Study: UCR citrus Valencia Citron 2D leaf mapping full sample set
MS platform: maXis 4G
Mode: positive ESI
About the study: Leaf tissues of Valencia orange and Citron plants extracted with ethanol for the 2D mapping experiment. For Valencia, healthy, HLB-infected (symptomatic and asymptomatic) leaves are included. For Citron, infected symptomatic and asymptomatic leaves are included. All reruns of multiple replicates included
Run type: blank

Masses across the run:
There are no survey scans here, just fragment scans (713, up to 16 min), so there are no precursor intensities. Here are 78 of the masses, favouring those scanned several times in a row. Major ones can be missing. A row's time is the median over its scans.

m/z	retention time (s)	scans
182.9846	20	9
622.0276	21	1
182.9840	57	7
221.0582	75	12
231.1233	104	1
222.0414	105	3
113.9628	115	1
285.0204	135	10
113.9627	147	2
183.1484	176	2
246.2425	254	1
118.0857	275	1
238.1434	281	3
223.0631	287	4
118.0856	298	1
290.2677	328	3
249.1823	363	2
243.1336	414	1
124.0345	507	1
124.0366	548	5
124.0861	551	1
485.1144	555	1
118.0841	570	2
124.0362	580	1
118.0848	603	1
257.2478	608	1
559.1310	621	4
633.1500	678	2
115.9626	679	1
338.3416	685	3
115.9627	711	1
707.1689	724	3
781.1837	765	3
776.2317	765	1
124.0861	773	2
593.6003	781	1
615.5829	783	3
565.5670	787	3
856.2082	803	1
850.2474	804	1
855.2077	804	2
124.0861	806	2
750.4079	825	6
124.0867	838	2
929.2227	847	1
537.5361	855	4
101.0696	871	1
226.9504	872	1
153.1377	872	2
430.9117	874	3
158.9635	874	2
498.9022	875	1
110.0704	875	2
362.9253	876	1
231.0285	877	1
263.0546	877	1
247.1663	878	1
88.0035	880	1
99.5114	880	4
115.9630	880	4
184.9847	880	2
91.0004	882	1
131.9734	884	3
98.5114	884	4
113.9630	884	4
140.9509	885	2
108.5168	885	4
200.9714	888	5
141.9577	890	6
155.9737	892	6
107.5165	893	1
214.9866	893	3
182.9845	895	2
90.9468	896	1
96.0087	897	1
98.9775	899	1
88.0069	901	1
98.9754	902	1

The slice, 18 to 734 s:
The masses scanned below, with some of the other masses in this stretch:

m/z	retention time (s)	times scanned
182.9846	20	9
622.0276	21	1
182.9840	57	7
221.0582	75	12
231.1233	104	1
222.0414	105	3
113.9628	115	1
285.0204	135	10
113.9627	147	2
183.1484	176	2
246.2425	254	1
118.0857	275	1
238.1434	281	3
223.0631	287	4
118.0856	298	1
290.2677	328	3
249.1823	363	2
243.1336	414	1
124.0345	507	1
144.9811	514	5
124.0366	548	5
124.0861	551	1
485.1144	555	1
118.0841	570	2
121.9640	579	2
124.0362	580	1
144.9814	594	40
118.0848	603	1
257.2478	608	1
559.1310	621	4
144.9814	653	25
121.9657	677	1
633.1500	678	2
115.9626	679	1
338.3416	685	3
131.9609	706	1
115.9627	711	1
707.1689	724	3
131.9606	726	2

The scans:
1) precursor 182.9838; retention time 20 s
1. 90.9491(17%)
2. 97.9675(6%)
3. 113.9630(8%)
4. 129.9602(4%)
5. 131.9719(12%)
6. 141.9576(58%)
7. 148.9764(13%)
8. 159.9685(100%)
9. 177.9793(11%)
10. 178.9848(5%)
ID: Likely inorganic or metal-containing ion. (p = 0.80)

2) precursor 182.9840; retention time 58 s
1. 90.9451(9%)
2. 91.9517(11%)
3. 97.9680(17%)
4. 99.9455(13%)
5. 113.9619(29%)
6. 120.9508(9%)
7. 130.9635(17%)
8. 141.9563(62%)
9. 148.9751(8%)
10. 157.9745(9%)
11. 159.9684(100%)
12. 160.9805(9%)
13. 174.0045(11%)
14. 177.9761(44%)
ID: Likely inorganic or metal-containing ion. (p = 0.80)

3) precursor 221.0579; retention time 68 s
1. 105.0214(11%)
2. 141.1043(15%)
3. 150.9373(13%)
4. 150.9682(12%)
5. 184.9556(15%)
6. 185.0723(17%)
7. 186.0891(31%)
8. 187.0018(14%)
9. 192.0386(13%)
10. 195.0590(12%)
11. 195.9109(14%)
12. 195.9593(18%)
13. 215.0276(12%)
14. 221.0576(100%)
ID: Composition C10H10ClN4+; not identified further. A better scan would help confirm this. Much of the strong signal is not assigned to this ion.

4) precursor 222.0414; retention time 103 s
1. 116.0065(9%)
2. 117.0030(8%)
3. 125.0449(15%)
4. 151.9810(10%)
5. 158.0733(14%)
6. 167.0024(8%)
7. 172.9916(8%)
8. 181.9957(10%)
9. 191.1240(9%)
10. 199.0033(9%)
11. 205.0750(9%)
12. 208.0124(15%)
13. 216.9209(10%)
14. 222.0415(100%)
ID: Ion formula probably C10H9ClN3O+. A better scan would help confirm this.

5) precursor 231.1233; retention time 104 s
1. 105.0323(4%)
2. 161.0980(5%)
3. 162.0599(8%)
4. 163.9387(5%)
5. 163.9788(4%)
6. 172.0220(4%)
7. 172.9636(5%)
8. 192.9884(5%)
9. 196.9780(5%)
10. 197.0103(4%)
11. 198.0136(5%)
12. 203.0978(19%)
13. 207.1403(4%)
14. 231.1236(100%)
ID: Ion formula probably C12H15N4O+. A better scan would help confirm this.

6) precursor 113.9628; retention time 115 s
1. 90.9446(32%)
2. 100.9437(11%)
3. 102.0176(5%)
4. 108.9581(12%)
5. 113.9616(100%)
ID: Reads as iron adduct ion (FeC2H4NO+). A better scan would help confirm this. (p = 0.92)

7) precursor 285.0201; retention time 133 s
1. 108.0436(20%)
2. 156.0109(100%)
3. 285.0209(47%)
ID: Likely Sulfachloropyridazine, Nc1ccc(S(=O)(=O)Nc2ccc(Cl)nn2)cc1 (C10H9ClN4O2S, [M+H]+). (p = 0.89).
Ranked candidates for C10H9ClN4O2S [M+H]+:
  Sulfachloropyridazine, Nc1ccc(S(=O)(=O)Nc2ccc(Cl)nn2)cc1: 0.89
  Sulfaclozine, Nc1ccc(S(=O)(=O)Nc2cncc(Cl)n2)cc1: 0.04
  other: 0.07
Assigned peaks:
  285.0209 precursor
  156.0109 C6H6NO2S+ (*S(=O)(=O)c1ccc(N)cc1)
  108.0436 C6H6NO+ loss of C4H4ClN3OS

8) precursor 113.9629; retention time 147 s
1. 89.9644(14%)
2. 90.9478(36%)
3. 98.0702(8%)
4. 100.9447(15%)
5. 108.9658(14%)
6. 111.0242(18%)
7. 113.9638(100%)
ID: Likely inorganic or metal-containing ion. A better scan would help confirm this. (p = 0.78)

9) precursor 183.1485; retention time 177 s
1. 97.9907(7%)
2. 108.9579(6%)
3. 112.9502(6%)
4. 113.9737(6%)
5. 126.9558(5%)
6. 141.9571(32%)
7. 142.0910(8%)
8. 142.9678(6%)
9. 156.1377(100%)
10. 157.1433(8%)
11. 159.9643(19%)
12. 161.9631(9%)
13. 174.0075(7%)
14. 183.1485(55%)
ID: C10H19N2O+; most likely C10H18N2O as [M+H]+. No structure assigned. A better scan would help confirm this. (p = 0.91).
Assigned peaks:
  183.1485 precursor
  156.1377 C9H18NO+ loss of HCN

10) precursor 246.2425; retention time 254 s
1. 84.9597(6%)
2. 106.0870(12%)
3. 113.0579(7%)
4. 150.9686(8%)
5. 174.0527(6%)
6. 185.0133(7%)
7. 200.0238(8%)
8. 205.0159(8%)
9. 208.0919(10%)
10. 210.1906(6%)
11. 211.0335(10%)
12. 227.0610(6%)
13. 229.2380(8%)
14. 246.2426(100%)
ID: Ion formula probably C14H32NO2+.

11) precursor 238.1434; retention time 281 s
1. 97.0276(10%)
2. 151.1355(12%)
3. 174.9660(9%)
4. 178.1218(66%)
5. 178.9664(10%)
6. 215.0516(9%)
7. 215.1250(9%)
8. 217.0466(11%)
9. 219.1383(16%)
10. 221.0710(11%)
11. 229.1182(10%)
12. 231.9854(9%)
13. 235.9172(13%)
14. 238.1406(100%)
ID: Precursor loses C2H4O2 to 178.1218.

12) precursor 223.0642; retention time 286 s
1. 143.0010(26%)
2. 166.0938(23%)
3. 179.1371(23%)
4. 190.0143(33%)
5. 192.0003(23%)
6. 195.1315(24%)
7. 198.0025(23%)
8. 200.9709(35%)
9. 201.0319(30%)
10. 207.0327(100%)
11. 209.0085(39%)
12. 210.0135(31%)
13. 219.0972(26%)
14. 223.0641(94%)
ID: Likely siloxane background ion. A better scan would help confirm this. (p = 0.93)

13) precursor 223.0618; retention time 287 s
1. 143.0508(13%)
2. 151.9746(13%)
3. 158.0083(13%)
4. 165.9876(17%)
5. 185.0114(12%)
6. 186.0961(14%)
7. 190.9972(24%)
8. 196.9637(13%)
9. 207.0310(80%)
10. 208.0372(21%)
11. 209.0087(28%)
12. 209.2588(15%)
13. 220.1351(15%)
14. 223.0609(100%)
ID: Likely siloxane background ion. A better scan would help confirm this. (p = 0.93)

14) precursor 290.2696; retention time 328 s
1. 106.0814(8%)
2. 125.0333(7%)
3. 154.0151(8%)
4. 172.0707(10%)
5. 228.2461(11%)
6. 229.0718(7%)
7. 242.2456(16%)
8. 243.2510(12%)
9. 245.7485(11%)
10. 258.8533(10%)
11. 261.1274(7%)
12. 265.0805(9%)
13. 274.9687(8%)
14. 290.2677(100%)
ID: Ion formula probably C16H36NO3+. A better scan would help confirm this.

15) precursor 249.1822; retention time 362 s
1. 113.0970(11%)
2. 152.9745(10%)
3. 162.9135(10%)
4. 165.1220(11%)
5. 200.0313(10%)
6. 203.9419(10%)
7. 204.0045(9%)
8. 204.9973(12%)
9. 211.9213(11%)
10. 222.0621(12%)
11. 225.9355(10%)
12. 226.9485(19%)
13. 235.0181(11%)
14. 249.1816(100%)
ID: No annotation.

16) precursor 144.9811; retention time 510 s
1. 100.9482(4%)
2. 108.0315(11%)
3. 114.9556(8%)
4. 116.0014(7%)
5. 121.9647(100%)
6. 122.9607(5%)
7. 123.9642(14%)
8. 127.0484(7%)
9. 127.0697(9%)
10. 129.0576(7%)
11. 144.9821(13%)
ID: Ion formula probably C2H7ClO3P+. A better scan would help confirm this. Much of the strong signal is not assigned to this ion.

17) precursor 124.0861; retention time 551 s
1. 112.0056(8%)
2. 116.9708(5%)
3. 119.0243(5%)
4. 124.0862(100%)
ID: Ion formula probably C6H10N3+. A better scan would help confirm this.

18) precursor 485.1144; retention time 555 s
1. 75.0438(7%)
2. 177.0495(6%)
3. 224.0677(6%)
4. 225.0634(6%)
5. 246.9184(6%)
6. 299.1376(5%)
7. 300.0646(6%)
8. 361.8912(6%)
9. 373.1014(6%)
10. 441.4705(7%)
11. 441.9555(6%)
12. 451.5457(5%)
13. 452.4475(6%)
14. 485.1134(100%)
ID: Ion formula probably C23H21F3N2NaO3S+. Another ion of the same compound would help confirm this.

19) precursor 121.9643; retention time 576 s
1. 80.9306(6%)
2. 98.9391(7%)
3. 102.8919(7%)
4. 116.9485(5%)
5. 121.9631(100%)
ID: Likely inorganic or metal-containing ion. (p = 0.80)

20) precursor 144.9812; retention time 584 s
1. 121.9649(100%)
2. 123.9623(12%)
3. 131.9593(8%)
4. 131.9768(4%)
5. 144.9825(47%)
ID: Likely inorganic or metal-containing ion. (p = 0.80)

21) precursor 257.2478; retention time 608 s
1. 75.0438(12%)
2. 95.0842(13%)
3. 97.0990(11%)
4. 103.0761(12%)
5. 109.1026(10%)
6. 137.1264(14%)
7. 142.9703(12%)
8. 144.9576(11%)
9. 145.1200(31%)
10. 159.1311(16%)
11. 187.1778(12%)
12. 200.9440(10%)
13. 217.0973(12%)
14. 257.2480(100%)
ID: Ion formula probably C16H33O2+.

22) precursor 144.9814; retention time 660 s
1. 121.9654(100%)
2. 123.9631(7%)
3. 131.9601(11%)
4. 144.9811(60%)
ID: Likely inorganic or metal-containing ion. (p = 0.80)

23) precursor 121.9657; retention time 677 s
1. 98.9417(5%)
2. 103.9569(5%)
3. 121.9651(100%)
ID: Likely inorganic or metal-containing ion. A better scan would help confirm this. (p = 0.73)

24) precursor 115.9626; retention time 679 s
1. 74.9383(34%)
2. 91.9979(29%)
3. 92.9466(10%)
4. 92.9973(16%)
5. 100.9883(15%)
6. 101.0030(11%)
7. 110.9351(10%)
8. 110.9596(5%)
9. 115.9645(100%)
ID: Likely inorganic or metal-containing ion. A better scan would help confirm this. (p = 0.65)

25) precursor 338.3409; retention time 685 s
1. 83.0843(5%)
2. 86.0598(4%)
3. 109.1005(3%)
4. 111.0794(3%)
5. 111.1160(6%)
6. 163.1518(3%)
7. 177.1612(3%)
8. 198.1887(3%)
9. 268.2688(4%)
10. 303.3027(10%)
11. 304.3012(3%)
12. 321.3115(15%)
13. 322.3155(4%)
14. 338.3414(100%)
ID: Probably FA 22:1 amide, C22H43NO, as [M+H]+. (p = 0.75).
Assigned peaks:
  338.3414 precursor
  321.3115 C22H41O+ loss of NH3
  304.3012 C21H38N+
  303.3027 C22H39+ loss of H2O + NH3
  111.1160 C8H15+
  111.0794 C7H11O+
  109.1005 C8H13+
  86.0598 C4H8NO+
  83.0843 C6H11+

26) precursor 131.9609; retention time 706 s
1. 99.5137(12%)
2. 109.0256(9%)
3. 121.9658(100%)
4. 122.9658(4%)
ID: Likely inorganic or metal-containing ion. A better scan would help confirm this. (p = 0.76)

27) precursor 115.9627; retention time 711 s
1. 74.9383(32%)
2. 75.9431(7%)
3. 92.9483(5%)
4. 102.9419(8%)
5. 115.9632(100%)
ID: Likely inorganic or metal-containing ion. A better scan would help confirm this. (p = 0.76)

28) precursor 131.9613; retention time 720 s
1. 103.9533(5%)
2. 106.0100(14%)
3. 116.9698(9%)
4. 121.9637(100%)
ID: Likely inorganic or metal-containing ion. (p = 0.80)

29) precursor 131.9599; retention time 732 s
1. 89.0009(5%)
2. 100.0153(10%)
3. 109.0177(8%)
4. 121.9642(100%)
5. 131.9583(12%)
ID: Likely inorganic or metal-containing ion. A better scan would help confirm this. (p = 0.77)

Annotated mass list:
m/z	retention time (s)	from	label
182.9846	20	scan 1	probably an inorganic or metal-containing ion
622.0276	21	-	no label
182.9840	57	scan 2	probably an inorganic or metal-containing ion
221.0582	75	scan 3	probably C10H10ClN4+ (the spectrum may be mixed)
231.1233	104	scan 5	tentatively C12H15N4O+
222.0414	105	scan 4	tentatively C10H9ClN3O+
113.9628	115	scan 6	probably an iron adduct ion
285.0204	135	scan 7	likely Sulfachloropyridazine, C10H9ClN4O2S [M+H]+, often an added standard
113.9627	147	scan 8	probably an inorganic or metal-containing ion
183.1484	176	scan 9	probably C10H18N2O [M+H]+
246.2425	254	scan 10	tentatively C14H32NO2+
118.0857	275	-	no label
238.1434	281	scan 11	no label
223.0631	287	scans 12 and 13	probably a siloxane background ion
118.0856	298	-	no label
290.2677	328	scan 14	tentatively C16H36NO3+
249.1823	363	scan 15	no label
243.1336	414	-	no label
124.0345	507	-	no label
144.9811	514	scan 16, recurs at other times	tentatively C2H7ClO3P+ (the spectrum may be mixed) (perhaps background, or a peak's tail)
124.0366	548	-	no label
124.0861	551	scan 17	tentatively C6H10N3+
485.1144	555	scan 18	tentatively C23H21F3N2NaO3S+
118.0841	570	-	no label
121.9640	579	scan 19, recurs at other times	probably an inorganic or metal-containing ion (perhaps background, or a peak's tail)
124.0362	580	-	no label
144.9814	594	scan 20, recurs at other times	probably an inorganic or metal-containing ion (perhaps background, or a peak's tail)
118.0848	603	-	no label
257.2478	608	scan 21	tentatively C16H33O2+
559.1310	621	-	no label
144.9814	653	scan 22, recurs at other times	probably an inorganic or metal-containing ion (perhaps background, or a peak's tail)
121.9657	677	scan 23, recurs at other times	probably an inorganic or metal-containing ion (perhaps background, or a peak's tail)
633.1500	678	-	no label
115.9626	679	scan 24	probably an inorganic or metal-containing ion
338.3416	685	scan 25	likely FA 22:1 amide, C22H43NO [M+H]+, usually a lab contaminant
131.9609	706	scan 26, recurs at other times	probably an inorganic or metal-containing ion (perhaps background, or a peak's tail)
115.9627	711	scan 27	probably an inorganic or metal-containing ion
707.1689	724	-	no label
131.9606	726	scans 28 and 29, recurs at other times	probably an inorganic or metal-containing ion (perhaps background, or a peak's tail)